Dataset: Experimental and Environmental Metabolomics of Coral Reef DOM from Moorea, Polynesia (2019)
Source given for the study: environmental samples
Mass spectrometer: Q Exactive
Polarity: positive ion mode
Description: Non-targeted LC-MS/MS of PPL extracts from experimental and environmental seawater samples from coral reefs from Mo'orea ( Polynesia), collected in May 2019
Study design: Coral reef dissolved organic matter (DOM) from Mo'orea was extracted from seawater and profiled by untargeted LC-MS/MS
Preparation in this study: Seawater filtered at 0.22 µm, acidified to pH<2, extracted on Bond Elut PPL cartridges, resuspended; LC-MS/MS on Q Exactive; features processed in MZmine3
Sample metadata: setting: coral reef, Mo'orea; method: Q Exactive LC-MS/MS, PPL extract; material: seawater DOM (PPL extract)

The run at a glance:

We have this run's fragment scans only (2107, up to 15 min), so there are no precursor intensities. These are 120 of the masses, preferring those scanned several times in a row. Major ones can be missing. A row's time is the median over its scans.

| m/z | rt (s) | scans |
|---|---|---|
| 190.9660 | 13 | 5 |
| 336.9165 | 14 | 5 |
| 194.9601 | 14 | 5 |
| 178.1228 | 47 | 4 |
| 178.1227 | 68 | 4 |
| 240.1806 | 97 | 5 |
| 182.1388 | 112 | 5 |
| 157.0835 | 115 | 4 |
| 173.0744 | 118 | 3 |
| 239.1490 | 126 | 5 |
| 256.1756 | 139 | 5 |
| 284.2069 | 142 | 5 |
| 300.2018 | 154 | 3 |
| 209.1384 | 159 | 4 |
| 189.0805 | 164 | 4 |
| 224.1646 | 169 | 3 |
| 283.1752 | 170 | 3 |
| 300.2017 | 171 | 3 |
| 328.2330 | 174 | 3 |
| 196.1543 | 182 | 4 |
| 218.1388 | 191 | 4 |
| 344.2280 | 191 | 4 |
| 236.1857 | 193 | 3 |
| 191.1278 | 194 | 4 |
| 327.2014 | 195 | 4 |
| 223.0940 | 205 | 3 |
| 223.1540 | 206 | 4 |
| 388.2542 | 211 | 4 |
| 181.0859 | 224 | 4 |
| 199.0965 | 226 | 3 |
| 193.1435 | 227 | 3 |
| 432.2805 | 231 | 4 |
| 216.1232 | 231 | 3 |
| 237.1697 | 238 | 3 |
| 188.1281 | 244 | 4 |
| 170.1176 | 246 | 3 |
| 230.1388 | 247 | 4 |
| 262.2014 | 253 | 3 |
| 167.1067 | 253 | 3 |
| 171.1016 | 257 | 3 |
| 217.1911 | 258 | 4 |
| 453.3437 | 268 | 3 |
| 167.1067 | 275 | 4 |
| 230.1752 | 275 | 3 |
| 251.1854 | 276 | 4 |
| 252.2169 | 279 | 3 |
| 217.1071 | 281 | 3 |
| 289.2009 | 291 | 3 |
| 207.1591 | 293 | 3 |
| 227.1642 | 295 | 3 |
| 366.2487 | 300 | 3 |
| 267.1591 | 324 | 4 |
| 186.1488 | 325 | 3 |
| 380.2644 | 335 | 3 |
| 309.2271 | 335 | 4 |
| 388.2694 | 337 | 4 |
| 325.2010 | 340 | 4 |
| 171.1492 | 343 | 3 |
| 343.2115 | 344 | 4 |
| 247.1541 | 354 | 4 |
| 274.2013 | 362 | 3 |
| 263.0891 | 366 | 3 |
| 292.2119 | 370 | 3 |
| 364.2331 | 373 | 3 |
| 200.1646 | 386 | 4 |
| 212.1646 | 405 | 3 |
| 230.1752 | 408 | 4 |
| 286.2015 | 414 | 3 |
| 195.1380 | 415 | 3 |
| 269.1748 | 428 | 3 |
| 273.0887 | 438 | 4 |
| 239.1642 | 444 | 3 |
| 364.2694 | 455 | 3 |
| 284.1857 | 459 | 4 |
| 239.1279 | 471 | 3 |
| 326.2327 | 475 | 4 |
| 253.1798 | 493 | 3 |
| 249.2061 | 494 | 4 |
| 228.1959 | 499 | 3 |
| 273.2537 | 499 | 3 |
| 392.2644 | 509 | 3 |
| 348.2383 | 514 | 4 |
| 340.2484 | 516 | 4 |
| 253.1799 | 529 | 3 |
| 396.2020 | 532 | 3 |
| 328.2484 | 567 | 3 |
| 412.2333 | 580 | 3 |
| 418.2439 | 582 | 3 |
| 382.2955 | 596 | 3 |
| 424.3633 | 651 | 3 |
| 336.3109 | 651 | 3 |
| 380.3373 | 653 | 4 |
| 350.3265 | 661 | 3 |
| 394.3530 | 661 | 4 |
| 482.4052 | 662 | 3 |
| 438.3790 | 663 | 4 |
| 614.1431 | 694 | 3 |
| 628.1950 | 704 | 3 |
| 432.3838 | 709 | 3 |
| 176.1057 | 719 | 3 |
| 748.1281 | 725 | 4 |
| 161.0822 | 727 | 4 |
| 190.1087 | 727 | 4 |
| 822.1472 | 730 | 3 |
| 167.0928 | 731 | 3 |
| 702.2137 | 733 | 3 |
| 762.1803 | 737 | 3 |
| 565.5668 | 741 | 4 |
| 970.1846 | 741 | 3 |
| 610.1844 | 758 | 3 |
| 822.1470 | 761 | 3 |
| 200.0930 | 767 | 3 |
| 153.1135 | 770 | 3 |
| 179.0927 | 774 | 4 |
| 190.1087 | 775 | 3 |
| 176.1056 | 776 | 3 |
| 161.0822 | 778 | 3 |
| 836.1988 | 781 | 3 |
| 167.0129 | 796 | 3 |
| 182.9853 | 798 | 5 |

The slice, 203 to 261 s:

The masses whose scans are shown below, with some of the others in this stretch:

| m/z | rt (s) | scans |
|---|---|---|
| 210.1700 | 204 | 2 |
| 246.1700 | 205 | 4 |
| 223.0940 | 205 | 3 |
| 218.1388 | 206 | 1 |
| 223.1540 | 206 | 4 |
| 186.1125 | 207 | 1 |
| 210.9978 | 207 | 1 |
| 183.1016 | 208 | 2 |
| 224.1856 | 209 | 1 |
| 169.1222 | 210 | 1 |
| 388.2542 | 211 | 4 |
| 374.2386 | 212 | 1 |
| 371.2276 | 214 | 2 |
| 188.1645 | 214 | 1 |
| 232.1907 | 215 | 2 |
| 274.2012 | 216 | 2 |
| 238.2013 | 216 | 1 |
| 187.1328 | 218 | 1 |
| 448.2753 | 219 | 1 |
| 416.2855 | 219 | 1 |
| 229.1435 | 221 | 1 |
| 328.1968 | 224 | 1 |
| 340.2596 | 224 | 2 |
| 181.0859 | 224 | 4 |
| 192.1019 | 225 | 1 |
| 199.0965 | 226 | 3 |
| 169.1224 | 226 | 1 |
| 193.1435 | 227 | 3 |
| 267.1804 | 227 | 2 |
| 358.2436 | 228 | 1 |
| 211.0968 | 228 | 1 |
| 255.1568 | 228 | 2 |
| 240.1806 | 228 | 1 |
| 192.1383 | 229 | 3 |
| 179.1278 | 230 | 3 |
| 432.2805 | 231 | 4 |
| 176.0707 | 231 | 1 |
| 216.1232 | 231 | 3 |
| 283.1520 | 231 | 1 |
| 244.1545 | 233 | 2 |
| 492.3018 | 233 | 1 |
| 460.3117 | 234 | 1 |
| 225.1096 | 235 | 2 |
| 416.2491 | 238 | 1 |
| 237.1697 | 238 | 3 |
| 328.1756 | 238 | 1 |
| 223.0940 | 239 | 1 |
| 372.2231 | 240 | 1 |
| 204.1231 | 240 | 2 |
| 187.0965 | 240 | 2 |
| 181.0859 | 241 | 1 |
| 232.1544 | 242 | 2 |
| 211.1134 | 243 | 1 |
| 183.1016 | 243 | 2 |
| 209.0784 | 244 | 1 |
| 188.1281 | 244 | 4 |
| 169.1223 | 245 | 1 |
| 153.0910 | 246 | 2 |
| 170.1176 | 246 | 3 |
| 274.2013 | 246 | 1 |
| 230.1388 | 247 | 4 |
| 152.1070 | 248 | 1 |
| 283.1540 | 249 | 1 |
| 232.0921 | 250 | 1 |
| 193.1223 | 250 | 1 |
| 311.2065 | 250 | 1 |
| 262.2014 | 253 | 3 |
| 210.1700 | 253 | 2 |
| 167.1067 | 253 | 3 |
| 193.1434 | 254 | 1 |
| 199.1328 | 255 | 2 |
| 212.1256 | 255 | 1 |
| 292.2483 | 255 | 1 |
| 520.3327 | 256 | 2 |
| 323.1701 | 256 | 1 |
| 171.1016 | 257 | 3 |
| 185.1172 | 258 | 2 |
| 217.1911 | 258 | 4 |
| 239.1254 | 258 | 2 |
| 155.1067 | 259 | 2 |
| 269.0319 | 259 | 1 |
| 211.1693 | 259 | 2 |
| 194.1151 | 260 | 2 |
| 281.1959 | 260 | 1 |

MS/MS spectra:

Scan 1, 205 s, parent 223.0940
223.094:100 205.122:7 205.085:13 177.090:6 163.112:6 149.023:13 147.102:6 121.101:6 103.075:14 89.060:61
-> Ion formula probably C10H16NaO4+. Confidence 0.67.
Peaks:
  223.094 C10H16NaO4+ precursor
  177.090 C9H14NaO2+ (loss of CH2O2)
  147.102 C7H15O3+ (loss of C3HNaO)
  103.075 C5H11O2+
  89.060 C4H9O2+

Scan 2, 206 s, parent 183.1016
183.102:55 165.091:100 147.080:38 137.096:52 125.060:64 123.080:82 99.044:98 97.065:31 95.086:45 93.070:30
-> The ion is C10H15O3+. Confidence 1.00.
Peaks:
  183.102 C10H15O3+ precursor
  165.091 C10H13O2+ (loss of H2O)
  147.080 C10H11O+ (loss of 2 H2O)
  137.096 C9H13O+ (loss of CH2O2)
  125.060 C7H9O2+ (loss of C3H6O)
  123.080 C8H11O+ (loss of C2H4O2)
  99.044 C5H7O2+ (loss of C5H8O)
  97.065 C6H9O+ (loss of C4H6O2)
  95.086 C7H11+ (loss of C3H4O3)
  93.070 C7H9+ (loss of C3H6O3)

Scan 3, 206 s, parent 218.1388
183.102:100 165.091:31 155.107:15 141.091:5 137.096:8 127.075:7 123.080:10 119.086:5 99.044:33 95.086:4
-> Ion C10H20NO4+, likely [M+NH4]+ of C10H16O4; structure open. Confidence 0.99.
Candidates for C10H16O4 [M+NH4]+, with the chance of each:
  0.22 6,9-dioxo-decanoic acid, CC(=O)CCC(=O)CCCCC(=O)O
  0.78 none of these
Peaks:
  183.102 C10H15O3+ (loss of H2O + NH3)
  165.091 C10H13O2+ (loss of 2 H2O + NH3)
  155.107 C9H15O2+ (loss of CH5NO2)
  141.091 C8H13O2+ (loss of C2H7NO2)
  137.096 C9H13O+
  127.075 C7H11O2+ (loss of C3H9NO2)
  123.080 C8H11O+
  119.086 C9H11+
  99.044 C5H7O2+
  95.086 C7H11+

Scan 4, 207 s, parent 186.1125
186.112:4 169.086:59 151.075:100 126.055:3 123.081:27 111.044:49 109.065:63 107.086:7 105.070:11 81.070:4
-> The ion is C9H16NO3+. Confidence 1.00.
Peaks:
  186.112 C9H16NO3+ precursor
  169.086 C9H13O3+ (loss of NH3)
  151.075 C9H11O2+ (loss of H2O + NH3)
  123.081 C8H11O+ (loss of CH5NO2)
  111.044 C6H7O2+ (loss of C3H9NO)
  109.065 C7H9O+ (loss of C2H7NO2)
  107.086 C8H11+ (loss of CH5NO3)
  105.070 C8H9+

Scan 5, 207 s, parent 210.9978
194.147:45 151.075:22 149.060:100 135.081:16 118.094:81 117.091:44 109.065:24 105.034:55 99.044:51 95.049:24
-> Formula: undetermined. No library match.

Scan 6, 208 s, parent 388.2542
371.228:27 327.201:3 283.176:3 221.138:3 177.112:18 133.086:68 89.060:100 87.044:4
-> Octaethylene glycol, OCCOCCOCCOCCOCCOCCOCCOCCO; C16H34O9, [M+NH4]+. No standard was run. Confidence 0.91.
Candidates for C16H34O9 [M+NH4]+, with the chance of each:
  0.91 Octaethylene glycol, OCCOCCOCCOCCOCCOCCOCCOCCO
  0.09 none of these
Peaks:
  371.228 C16H35O9+ (loss of NH3)
  177.112 C8H17O4+ from *CCOCCOCCOCCO
  133.086 C6H13O3+ from *CCOCCOCCO
  89.060 C4H9O2+ from *CCOCCO

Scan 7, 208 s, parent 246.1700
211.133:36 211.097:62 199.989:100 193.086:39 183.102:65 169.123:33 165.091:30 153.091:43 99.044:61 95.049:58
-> The ion is C12H24NO4+. Confidence 1.00.
Peaks:
  211.133 C12H19O3+ (loss of H2O + NH3)
  183.102 C10H15O3+
  169.123 C10H17O2+ (loss of C2H7NO2)
  165.091 C10H13O2+
  153.091 C9H13O2+
  99.044 C5H7O2+
  95.049 C6H7O+

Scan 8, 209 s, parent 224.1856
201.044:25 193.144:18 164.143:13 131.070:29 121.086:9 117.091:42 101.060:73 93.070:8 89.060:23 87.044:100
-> Ion C10H26NO4+, likely [M+NH4]+ of C10H22O4; structure open. Confidence 0.76.
Peaks:
  193.144 C9H21O4+ (loss of CH5N)
  117.091 C6H13O2+
  101.060 C5H9O2+
  93.070 C7H9+
  89.060 C4H9O2+
  87.044 C4H7O2+

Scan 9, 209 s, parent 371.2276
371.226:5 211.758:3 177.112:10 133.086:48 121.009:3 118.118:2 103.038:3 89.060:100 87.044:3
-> Comes out with scan 6, and the two masses fit one molecule, C16H34O9, as [M+NH4]+ there and [M+H]+ here. Octaethylene glycol, OCCOCCOCCOCCOCCOCCOCCOCCO; C16H34O9, [M+H]+. No standard was run. Confidence 0.92. Class: Organooxygen compounds.
Candidates for C16H34O9 [M+H]+, with the chance of each:
  0.92 Octaethylene glycol, OCCOCCOCCOCCOCCOCCOCCOCCO
  0.08 none of these
Peaks:
  371.226 C16H35O9+ precursor
  177.112 C8H17O4+ from *CCOCCOCCOCCO
  133.086 C6H13O3+ from *CCOCCOCCO
  89.060 C4H9O2+ from *CCOCCO

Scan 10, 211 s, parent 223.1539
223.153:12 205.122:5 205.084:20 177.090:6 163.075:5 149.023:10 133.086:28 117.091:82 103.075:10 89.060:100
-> Tentatively 3,6,9,12-Tetraoxatetradecan-1-ol, CCOCCOCCOCCOCCO (C10H22O5, [M+H]+). Confidence 0.56. Class: Organooxygen compounds.
Candidates for C10H22O5 [M+H]+, with the chance of each:
  0.56 3,6,9,12-Tetraoxatetradecan-1-ol, CCOCCOCCOCCOCCO
  0.44 none of these
Peaks:
  223.153 C10H23O5+ precursor
  133.086 C6H13O3+ (loss of C4H10O2)
  117.091 C6H13O2+
  103.075 C5H11O2+
  89.060 C4H9O2+

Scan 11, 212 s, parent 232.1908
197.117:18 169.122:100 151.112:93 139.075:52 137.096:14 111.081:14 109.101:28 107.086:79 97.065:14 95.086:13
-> Ion C12H26NO3+, likely [M+NH4]+ of C12H22O3; structure open. Confidence 0.92.
Peaks:
  169.122 C10H17O2+
  151.112 C10H15O+
  137.096 C9H13O+
  111.081 C7H11O+
  109.101 C8H13+
  107.086 C8H11+
  97.065 C6H9O+
  95.086 C7H11+

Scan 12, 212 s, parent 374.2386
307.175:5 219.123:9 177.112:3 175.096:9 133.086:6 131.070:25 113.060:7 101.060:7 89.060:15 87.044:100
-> Ion formula probably C15H36NO9+. Confidence 0.66.
Candidates for C15H32O9 [M+NH4]+, with the chance of each:
  0.41 COC(O)COCCOCCOCCOCCOCCOCCO
  0.59 none of these
Peaks:
  307.175 C14H27O7+
  175.096 C8H15O4+
  133.086 C6H13O3+
  131.070 C6H11O3+
  113.060 C6H9O2+
  101.060 C5H9O2+
  89.060 C4H9O2+
  87.044 C4H7O2+

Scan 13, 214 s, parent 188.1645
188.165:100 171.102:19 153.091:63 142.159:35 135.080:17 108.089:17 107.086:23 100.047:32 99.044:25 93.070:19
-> Ion C10H22NO2+, likely [M+H]+ of C10H21NO2; structure open. Confidence 0.97.
Candidates for C10H21NO2 [M+H]+, with the chance of each:
  0.26 2-(dibutylamino)acetic acid, CCCCN(CCCC)CC(=O)O
  0.74 none of these
Peaks:
  188.165 C10H22NO2+ precursor
  142.159 C9H20N+ (loss of CH2O2)
  107.086 C8H11+
  99.044 C5H7O2+
  93.070 C7H9+

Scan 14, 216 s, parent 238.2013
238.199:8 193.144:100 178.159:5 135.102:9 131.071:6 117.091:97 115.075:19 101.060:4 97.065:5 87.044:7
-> Ion formula probably C11H28NO4+. Confidence 0.67. Class: Organooxygen compounds.
Candidates for C11H24O4 [M+NH4]+, with the chance of each:
  0.12 1-[1-(1-ethoxypropan-2-yloxy)propan-2-yloxy]propan-2-ol, CCOCC(C)OCC(C)OCC(C)O
  0.05 3-[3-(3-ethoxypropoxy)propoxy]propan-1-ol, CCOCCCOCCCOCCCO
  0.83 none of these
Peaks:
  238.199 C11H28NO4+ precursor
  193.144 C9H21O4+ (loss of C2H7N)
  135.102 C6H15O3+
  117.091 C6H13O2+
  115.075 C6H11O2+
  101.060 C5H9O2+
  97.065 C6H9O+
  87.044 C4H7O2+

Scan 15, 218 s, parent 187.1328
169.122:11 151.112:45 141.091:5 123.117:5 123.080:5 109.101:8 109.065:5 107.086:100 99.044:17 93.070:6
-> Ion C10H19O3+, likely [M+H]+ of C10H18O3; structure open. Confidence 0.92.
Peaks:
  169.122 C10H17O2+ (loss of H2O)
  151.112 C10H15O+ (loss of 2 H2O)
  141.091 C8H13O2+ (loss of C2H6O)
  123.117 C9H15+ (loss of CH2O2 + H2O)
  123.080 C8H11O+
  109.101 C8H13+ (loss of C2H6O3)
  109.065 C7H9O+
  107.086 C8H11+
  99.044 C5H7O2+ (loss of C5H12O)
  93.070 C7H9+

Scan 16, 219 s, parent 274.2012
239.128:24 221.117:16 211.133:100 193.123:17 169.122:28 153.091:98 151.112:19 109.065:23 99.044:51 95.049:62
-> The ion is C14H28NO4+. A better scan would help confirm this. Confidence 0.95.
Peaks:
  211.133 C12H19O3+
  193.123 C12H17O2+
  169.122 C10H17O2+
  109.065 C7H9O+
  99.044 C5H7O2+
  95.049 C6H7O+

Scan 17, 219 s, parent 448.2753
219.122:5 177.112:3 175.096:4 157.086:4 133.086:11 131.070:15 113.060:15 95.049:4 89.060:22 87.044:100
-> Ion formula probably C18H42NO11+. Confidence 0.66.
Peaks:
  219.122 C10H19O5+
  175.096 C8H15O4+
  133.086 C6H13O3+
  131.070 C6H11O3+
  113.060 C6H9O2+
  95.049 C6H7O+
  89.060 C4H9O2+
  87.044 C4H7O2+

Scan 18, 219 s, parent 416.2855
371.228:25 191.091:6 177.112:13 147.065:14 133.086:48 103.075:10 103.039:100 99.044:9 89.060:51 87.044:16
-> Ion C18H42NO9+, likely [M+NH4]+ of C18H38O9; structure open. Confidence 0.75.
Peaks:
  371.228 C16H35O9+ (loss of C2H7N)
  191.091 C8H15O5+
  177.112 C8H17O4+
  147.065 C6H11O4+
  133.086 C6H13O3+
  103.075 C5H11O2+
  103.039 C4H7O3+
  99.044 C5H7O2+
  89.060 C4H9O2+
  87.044 C4H7O2+

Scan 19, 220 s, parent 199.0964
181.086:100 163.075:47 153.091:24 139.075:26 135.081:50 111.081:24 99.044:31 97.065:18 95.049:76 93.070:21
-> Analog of 7,8-dihydroxy-3,5,7-trimethyl-8,8a-dihydro-1H-isochromen-6(7H)-one (CC1=CC2=C(C)C(=O)C(C)(O)C(O)C2CO1); mass difference -26.0157, -C2H2. So [M+H]+ of C10H14O4. The link is tentative.
Peaks:
  181.086 C10H13O3+ (loss of H2O)
  163.075 C10H11O2+ (loss of 2 H2O)
  153.091 C9H13O2+ (loss of CH2O2)
  139.075 C8H11O2+ (loss of C2H4O2)
  135.081 C9H11O+ (loss of CH2O2 + H2O)
  111.081 C7H11O+ (loss of C3H4O3)
  97.065 C6H9O+
  95.049 C6H7O+
  93.070 C7H9+

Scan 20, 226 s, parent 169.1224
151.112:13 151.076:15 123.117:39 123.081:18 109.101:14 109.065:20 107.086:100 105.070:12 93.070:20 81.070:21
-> The ion is C10H17O2+. Confidence 1.00.
Peaks:
  151.112 C10H15O+ (loss of H2O)
  123.117 C9H15+ (loss of CH2O2)
  123.081 C8H11O+ (loss of C2H6O)
  109.101 C8H13+ (loss of C2H4O2)
  109.065 C7H9O+ (loss of C3H8O)
  107.086 C8H11+ (loss of C2H6O2)
  105.070 C8H9+
  93.070 C7H9+ (loss of C3H8O2)
  81.070 C6H9+ (loss of C4H8O2)

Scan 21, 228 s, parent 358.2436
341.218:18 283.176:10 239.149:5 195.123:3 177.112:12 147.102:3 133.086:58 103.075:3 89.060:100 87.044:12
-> Ion C15H36NO8+, likely [M+NH4]+ of C15H32O8; structure open. Confidence 1.00.
Peaks:
  341.218 C15H33O8+ (loss of NH3)
  283.176 C12H27O7+ (loss of C3H9NO)
  239.149 C10H23O6+
  177.112 C8H17O4+
  133.086 C6H13O3+
  89.060 C4H9O2+
  87.044 C4H7O2+

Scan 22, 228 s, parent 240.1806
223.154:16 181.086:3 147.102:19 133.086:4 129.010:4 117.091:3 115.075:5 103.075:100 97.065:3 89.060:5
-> Tetraglyme, COCCOCCOCCOCCOC; C10H22O5, [M+NH4]+. No standard was run. Confidence 0.95.
Candidates for C10H22O5 [M+NH4]+, with the chance of each:
  0.95 Tetraglyme, COCCOCCOCCOCCOC
  0.05 none of these
Peaks:
  223.154 C10H23O5+ (loss of NH3)
  147.102 C7H15O3+ from *CCOCCOCCOC
  115.075 C6H11O2+
  103.075 C5H11O2+ from *CCOCCOC
  89.060 C4H9O2+ from *COCCOC

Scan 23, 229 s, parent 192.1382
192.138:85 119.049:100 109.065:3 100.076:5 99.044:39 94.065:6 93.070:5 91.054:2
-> The ion is C12H18NO+. Confidence 1.00.
Peaks:
  192.138 C12H18NO+ precursor
  119.049 C8H7O+ (loss of C4H11N)
  100.076 C5H10NO+ (loss of C7H8)
  94.065 C6H8N+ (loss of C6H10O)
  93.070 C7H9+ (loss of C5H9NO)

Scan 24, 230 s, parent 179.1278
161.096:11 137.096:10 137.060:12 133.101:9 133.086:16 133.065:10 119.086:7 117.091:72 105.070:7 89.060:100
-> [M+H]+ of C8H18O4; a weak lead is 2-[2-(2-Ethoxyethoxy)ethoxy]ethanol, CCOCCOCCOCCO or something close to it. Confidence 0.56. Class: Organooxygen compounds.
Candidates for C8H18O4 [M+H]+, with the chance of each:
  0.28 2-[2-(2-Ethoxyethoxy)ethoxy]ethanol, CCOCCOCCOCCO
  0.72 none of these
Peaks:
  133.086 C6H13O3+ (loss of C2H6O)
  117.091 C6H13O2+ (loss of C2H6O2)
  89.060 C4H9O2+ (loss of C4H10O2)

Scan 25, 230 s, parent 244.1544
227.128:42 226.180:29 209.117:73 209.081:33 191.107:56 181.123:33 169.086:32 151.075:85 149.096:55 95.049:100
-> The ion is C12H22NO4+. Confidence 1.00.
Peaks:
  227.128 C12H19O4+ (loss of NH3)
  209.117 C12H17O3+ (loss of H2O + NH3)
  191.107 C12H15O2+ (loss of 2 H2O + NH3)
  181.123 C11H17O2+ (loss of CH5NO2)
  169.086 C9H13O3+ (loss of C3H9NO)
  151.075 C9H11O2+
  149.096 C10H13O+
  95.049 C6H7O+

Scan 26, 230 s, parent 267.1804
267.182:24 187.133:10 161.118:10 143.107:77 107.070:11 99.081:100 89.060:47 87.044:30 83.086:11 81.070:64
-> Ion C12H27O6+, likely [M+H]+ of C12H26O6; structure open. Confidence 0.96. Class: Organooxygen compounds.
Peaks:
  267.182 C12H27O6+ precursor
  187.133 C10H19O3+
  161.118 C8H17O3+
  143.107 C8H15O2+
  107.070 C4H11O3+
  99.081 C6H11O+
  89.060 C4H9O2+
  87.044 C4H7O2+
  83.086 C6H11+
  81.070 C6H9+

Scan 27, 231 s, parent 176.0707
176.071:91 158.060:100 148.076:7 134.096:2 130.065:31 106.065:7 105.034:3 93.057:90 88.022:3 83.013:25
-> Ion C10H10NO2+, likely [M+H]+ of C10H9NO2; structure open. Confidence 0.86.
Peaks:
  176.071 C10H10NO2+ precursor
  158.060 C10H8NO+ (loss of H2O)
  148.076 C9H10NO+ (loss of CO)
  130.065 C9H8N+ (loss of CH2O2)
  106.065 C7H8N+ (loss of C3H2O2)
  93.057 C6H7N+•
  83.013 C4H3O2+ (loss of C6H7N)

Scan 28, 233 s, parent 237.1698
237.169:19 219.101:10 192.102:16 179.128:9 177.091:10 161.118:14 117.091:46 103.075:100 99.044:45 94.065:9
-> Ion C11H25O5+, likely [M+H]+ of C11H24O5; structure open. Confidence 0.95.
Peaks:
  237.169 C11H25O5+ precursor
  179.128 C8H19O4+ (loss of C3H6O)
  161.118 C8H17O3+ (loss of C3H8O2)
  117.091 C6H13O2+
  103.075 C5H11O2+
  99.044 C5H7O2+

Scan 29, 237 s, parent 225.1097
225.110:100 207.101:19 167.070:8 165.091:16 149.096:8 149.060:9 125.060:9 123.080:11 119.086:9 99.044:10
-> Ion C10H18NaO4+, likely [M+Na]+ of C10H18O4; structure open. Confidence 0.74.
Peaks:
  225.110 C10H18NaO4+ precursor
  165.091 C10H13O2+
  149.096 C10H13O+
  125.060 C7H9O2+
  123.080 C8H11O+
  119.086 C9H11+
  99.044 C5H7O2+

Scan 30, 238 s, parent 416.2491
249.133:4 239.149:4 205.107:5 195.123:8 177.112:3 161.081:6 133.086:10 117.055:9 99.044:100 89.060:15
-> Ion C17H38NO10+, likely [M+NH4]+ of C17H34O10; structure open. Confidence 0.91.
Candidates for C17H34O10 [M+NH4]+, with the chance of each:
  0.26 O=C(O)CCOCCOCCOCCOCCOCCOCCOCCO
  0.05 O=C(CCOCCOCCOCCOCCOCCOCCO)OCCO (in silico)
  0.03 O=C(CCOCCOCCOCCOCCO)OCCOCCOCCO (in silico)
  0.66 none of these
Peaks:
  205.107 C9H17O5+
  195.123 C8H19O5+
  161.081 C7H13O4+
  133.086 C6H13O3+
  117.055 C5H9O3+
  99.044 C5H7O2+
  89.060 C4H9O2+

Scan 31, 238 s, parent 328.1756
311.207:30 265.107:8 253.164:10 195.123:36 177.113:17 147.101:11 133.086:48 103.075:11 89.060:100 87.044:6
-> Ion C16H26NO6+, likely [M+NH4]+ of C16H22O6; structure open. Confidence 0.98.
Peaks:
  265.107 C14H17O5+
  195.123 C8H19O5+
  177.113 C8H17O4+
  147.101 C7H15O3+
  133.086 C6H13O3+
  103.075 C5H11O2+
  89.060 C4H9O2+
  87.044 C4H7O2+

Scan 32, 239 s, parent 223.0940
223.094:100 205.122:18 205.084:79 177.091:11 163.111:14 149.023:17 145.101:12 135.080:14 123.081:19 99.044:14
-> The ion is C10H16NaO4+. Another ion of the same compound would help confirm this. Confidence 0.96.
Peaks:
  223.094 C10H16NaO4+ precursor
  205.084 C10H14NaO3+ (loss of H2O)
  135.080 C9H11O+
  123.081 C8H11O+
  99.044 C5H7O2+

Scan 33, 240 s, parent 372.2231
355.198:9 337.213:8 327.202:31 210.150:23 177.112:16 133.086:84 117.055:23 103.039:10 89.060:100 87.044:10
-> The ion is C15H34NO9+. Confidence 0.97.
Peaks:
  327.202 C14H31O8+ (loss of CH3NO)
  210.150 C12H20NO2+
  177.112 C8H17O4+
  133.086 C6H13O3+
  117.055 C5H9O3+
  103.039 C4H7O3+
  89.060 C4H9O2+
  87.044 C4H7O2+

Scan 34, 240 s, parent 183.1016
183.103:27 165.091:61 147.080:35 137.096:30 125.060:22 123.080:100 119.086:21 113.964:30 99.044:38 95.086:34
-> The ion is C10H15O3+. Confidence 1.00.
Peaks:
  183.103 C10H15O3+ precursor
  165.091 C10H13O2+ (loss of H2O)
  147.080 C10H11O+ (loss of 2 H2O)
  137.096 C9H13O+ (loss of CH2O2)
  125.060 C7H9O2+ (loss of C3H6O)
  123.080 C8H11O+ (loss of C2H4O2)
  119.086 C9H11+ (loss of CH2O2 + H2O)
  99.044 C5H7O2+ (loss of C5H8O)
  95.086 C7H11+ (loss of C3H4O3)

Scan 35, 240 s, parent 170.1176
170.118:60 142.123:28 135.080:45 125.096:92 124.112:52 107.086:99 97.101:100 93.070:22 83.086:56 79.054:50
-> The ion is C9H16NO2+. Confidence 1.00.
Peaks:
  170.118 C9H16NO2+ precursor
  142.123 C8H16NO+ (loss of CO)
  135.080 C9H11O+ (loss of H2O + NH3)
  125.096 C8H13O+ (loss of CH3NO)
  124.112 C8H14N+ (loss of CH2O2)
  107.086 C8H11+ (loss of CH5NO2)
  97.101 C7H13+ (loss of C2H3NO2)
  93.070 C7H9+ (loss of C2H7NO2)
  83.086 C6H11+ (loss of C3H5NO2)
  79.054 C6H7+ (loss of C3H9NO2)

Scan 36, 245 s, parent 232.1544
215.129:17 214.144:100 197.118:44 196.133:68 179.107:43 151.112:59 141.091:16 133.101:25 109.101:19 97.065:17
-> The ion is C11H22NO4+. Confidence 1.00.
Peaks:
  215.129 C11H19O4+ (loss of NH3)
  214.144 C11H20NO3+ (loss of H2O)
  197.118 C11H17O3+ (loss of H2O + NH3)
  196.133 C11H18NO2+ (loss of 2 H2O)
  179.107 C11H15O2+ (loss of 2 H2O + NH3)
  151.112 C10H15O+
  141.091 C8H13O2+ (loss of C3H9NO2)
  133.101 C10H13+
  109.101 C8H13+
  97.065 C6H9O+

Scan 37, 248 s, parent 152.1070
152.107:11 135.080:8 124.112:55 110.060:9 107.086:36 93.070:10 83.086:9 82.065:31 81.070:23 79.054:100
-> The ion is C9H14NO+. Confidence 0.99.
Peaks:
  152.107 C9H14NO+ precursor
  135.080 C9H11O+ (loss of NH3)
  124.112 C8H14N+ (loss of CO)
  110.060 C6H8NO+ (loss of C3H6)
  107.086 C8H11+ (loss of CH3NO)
  93.070 C7H9+ (loss of C2H5NO)
  83.086 C6H11+ (loss of C3H3NO)
  82.065 C5H8N+ (loss of C4H6O)
  81.070 C6H9+ (loss of C3H5NO)
  79.054 C6H7+ (loss of C3H7NO)

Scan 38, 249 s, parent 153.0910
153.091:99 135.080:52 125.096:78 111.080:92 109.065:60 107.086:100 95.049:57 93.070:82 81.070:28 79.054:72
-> The ion is C9H13O2+. Confidence 1.00.
Peaks:
  153.091 C9H13O2+ precursor
  135.080 C9H11O+ (loss of H2O)
  125.096 C8H13O+ (loss of CO)
  111.080 C7H11O+ (loss of C2H2O)
  109.065 C7H9O+ (loss of C2H4O)
  107.086 C8H11+ (loss of CH2O2)
  95.049 C6H7O+ (loss of C3H6O)
  93.070 C7H9+ (loss of C2H4O2)
  81.070 C6H9+ (loss of C3H4O2)
  79.054 C6H7+ (loss of C3H6O2)

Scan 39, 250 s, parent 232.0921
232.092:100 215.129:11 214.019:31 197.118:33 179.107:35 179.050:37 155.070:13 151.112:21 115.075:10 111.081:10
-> Formula: undetermined. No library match.

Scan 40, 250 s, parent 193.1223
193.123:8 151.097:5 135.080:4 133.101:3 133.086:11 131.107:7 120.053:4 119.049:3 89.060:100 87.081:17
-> Ion C12H17O2+, likely [M+H]+ of C12H16O2; structure open. Confidence 0.90.
Candidates for C12H16O2 [M+H]+, with the chance of each:
  0.08 CC(=O)C=CC#CC1(O)CCCCC1 (in silico)
  0.04 [(1E,3E,5E)-3,7-dimethylocta-1,3,5,7-tetraenyl] acetate, C=C(C)C=CC=C(C)C=COC(C)=O
  0.88 none of these
Peaks:
  193.123 C12H17O2+ precursor
  135.080 C9H11O+ (loss of C3H6O)
  87.081 C5H11O+

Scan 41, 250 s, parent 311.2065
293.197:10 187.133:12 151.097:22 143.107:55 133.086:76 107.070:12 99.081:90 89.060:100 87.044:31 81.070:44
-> Ion C14H31O7+, likely [M+H]+ of C14H30O7; structure open. Confidence 0.97.
Peaks:
  293.197 C14H29O6+ (loss of H2O)
  151.097 C6H15O4+
  143.107 C8H15O2+
  133.086 C6H13O3+
  107.070 C4H11O3+
  99.081 C6H11O+
  89.060 C4H9O2+
  87.044 C4H7O2+
  81.070 C6H9+

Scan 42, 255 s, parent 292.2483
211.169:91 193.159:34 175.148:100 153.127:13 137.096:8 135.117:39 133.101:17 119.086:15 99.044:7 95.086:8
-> Ion formula probably C15H34NO4+. Confidence 0.72.
Peaks:
  211.169 C13H23O2+
  193.159 C13H21O+
  175.148 C13H19+
  153.127 C10H17O+
  137.096 C9H13O+
  135.117 C10H15+
  133.101 C10H13+
  119.086 C9H11+
  99.044 C5H7O2+
  95.086 C7H11+

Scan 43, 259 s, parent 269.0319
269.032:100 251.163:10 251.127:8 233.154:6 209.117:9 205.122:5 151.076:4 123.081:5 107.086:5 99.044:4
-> Fragments with one fitting formula: 99.044 C5H7O2+. Formula: undetermined. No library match.

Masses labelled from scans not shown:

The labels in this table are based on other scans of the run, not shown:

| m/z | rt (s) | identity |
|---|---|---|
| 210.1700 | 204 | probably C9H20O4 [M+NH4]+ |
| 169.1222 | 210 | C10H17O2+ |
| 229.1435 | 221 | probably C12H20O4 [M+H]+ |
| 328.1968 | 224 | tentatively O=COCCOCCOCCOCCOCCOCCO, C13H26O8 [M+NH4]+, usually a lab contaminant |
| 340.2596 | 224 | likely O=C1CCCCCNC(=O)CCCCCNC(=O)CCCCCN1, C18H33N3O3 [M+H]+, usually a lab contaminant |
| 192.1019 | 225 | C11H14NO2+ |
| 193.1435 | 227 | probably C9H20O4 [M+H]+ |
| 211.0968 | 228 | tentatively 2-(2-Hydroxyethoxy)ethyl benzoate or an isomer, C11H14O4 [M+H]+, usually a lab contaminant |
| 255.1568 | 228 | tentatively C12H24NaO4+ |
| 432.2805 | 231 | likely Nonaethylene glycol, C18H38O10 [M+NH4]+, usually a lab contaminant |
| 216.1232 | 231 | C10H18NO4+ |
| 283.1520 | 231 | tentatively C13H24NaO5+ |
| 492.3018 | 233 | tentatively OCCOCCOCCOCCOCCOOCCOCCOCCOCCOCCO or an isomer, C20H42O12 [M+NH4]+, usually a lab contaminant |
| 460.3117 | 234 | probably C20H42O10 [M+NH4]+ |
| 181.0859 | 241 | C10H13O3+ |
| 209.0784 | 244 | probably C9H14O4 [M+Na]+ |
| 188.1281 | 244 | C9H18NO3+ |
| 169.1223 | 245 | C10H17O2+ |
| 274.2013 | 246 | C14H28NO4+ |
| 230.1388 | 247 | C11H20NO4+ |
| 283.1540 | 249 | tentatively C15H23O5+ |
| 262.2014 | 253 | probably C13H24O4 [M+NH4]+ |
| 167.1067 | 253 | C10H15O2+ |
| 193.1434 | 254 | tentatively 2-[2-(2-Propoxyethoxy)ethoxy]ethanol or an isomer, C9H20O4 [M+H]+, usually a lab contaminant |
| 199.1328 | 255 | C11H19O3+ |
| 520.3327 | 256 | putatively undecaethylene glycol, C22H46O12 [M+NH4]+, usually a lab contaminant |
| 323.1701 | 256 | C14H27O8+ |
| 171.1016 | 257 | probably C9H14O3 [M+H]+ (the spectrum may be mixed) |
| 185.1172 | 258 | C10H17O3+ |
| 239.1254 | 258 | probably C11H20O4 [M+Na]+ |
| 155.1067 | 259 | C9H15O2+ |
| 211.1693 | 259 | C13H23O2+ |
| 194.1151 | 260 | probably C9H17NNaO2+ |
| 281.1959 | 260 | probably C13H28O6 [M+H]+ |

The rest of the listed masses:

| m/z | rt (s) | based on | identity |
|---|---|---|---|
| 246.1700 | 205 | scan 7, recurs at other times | C12H24NO4+ (perhaps background, or a peak's tail) |
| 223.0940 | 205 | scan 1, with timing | probably [M+Na]+ of the molecule that gives 218.1388 (C10H16O4) |
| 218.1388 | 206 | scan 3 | probably C10H16O4 [M+NH4]+ |
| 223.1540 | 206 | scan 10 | tentatively 3,6,9,12-Tetraoxatetradecan-1-ol, C10H22O5 [M+H]+, usually a lab contaminant |
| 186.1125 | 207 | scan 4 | C9H16NO3+ |
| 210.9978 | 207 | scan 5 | unlabelled |
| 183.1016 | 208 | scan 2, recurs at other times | C10H15O3+ (perhaps background, or a peak's tail) |
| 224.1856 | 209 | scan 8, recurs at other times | probably C10H22O4 [M+NH4]+ (perhaps background, or a peak's tail) |
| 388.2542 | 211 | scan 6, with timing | probably [M+NH4]+ of the molecule that gives 371.2276 (Octaethylene glycol), usually a lab contaminant |
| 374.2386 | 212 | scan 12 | tentatively C15H36NO9+ |
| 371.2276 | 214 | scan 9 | Octaethylene glycol, C16H34O9 [M+H]+, usually a lab contaminant |
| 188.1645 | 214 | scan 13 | probably C10H21NO2 [M+H]+ |
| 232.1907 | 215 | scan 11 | probably C12H22O3 [M+NH4]+ |
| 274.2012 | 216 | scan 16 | probably C14H28NO4+ |
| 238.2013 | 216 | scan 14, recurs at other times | tentatively C11H28NO4+ (perhaps background, or a peak's tail) |
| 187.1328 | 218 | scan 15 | probably C10H18O3 [M+H]+ |
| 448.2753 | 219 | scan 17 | tentatively C18H42NO11+ |
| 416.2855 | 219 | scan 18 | probably C18H38O9 [M+NH4]+ |
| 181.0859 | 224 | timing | probably [M+H-H2O]+ of the molecule that gives 199.0965 (C10H14O4) |
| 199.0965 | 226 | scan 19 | probably C10H14O4 [M+H]+ |
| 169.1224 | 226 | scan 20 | C10H17O2+ |
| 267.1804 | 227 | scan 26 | probably C12H26O6 [M+H]+, in a PEG-type series, so probably a contaminant |
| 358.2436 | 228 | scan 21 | probably C15H32O8 [M+NH4]+ |
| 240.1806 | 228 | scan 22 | Tetraglyme, C10H22O5 [M+NH4]+, usually a lab contaminant |
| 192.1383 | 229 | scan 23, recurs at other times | C12H18NO+ (perhaps background, or a peak's tail) |
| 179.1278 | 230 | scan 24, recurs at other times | tentatively 2-[2-(2-Ethoxyethoxy)ethoxy]ethanol or an isomer, C8H18O4 [M+H]+, usually a lab contaminant (perhaps background, or a peak's tail) |
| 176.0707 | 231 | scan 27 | probably C10H9NO2 [M+H]+ |
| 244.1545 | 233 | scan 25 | C12H22NO4+ |
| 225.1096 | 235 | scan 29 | probably C10H18O4 [M+Na]+ |
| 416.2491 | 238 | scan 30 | probably C17H34O10 [M+NH4]+ |
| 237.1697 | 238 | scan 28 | probably C11H24O5 [M+H]+ |
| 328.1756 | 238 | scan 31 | probably C16H22O6 [M+NH4]+ |
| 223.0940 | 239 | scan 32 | probably C10H16NaO4+ |
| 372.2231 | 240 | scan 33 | C15H34NO9+ |
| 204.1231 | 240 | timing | probably [M+NH4]+ of the molecule that gives 209.0784 (C9H14O4) |
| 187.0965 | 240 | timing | probably [M+H]+ of the molecule that gives 209.0784 (C9H14O4) |
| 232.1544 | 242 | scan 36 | C11H22NO4+ |
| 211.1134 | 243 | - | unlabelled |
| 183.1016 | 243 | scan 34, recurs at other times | C10H15O3+ (perhaps background, or a peak's tail) |
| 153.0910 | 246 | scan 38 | C9H13O2+ |
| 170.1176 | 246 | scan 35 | C9H16NO2+ |
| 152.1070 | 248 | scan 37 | C9H14NO+ |
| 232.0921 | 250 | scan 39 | unlabelled |
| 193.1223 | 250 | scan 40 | probably C12H16O2 [M+H]+ |
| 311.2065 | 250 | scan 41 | probably C14H30O7 [M+H]+, in a PEG-type series, so probably a contaminant |
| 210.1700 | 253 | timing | probably [M+NH4]+ of the molecule that gives 193.1434 (tentatively 2-[2-(2-Propoxyethoxy)ethoxy]ethanol or an isomer), usually a lab contaminant |
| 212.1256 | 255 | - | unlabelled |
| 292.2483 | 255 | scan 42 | tentatively C15H34NO4+ |
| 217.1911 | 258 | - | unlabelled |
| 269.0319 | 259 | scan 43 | unlabelled |

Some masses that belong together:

- At 206 s, 2 masses probably come from one molecule, C10H16O4: 218.1388 [M+NH4]+ and 223.0940 [M+Na]+.
- At 214 s, 2 masses probably come from one molecule, Octaethylene glycol (C16H34O9), usually a lab contaminant: 371.2276 [M+H]+ and 388.2542 [M+NH4]+.
- At 226 s, 2 masses probably come from one molecule, C10H14O4: 199.0965 [M+H]+ and 181.0859 [M+H-H2O]+.
- At 244 s, 3 masses probably come from one molecule, C9H14O4: 209.0784 [M+Na]+, 187.0965 [M+H]+ and 204.1231 [M+NH4]+.
- At 254 s, 2 masses probably come from one molecule, tentatively 2-[2-(2-Propoxyethoxy)ethoxy]ethanol or an isomer (C9H20O4), usually a lab contaminant: 193.1434 [M+H]+ and 210.1700 [M+NH4]+.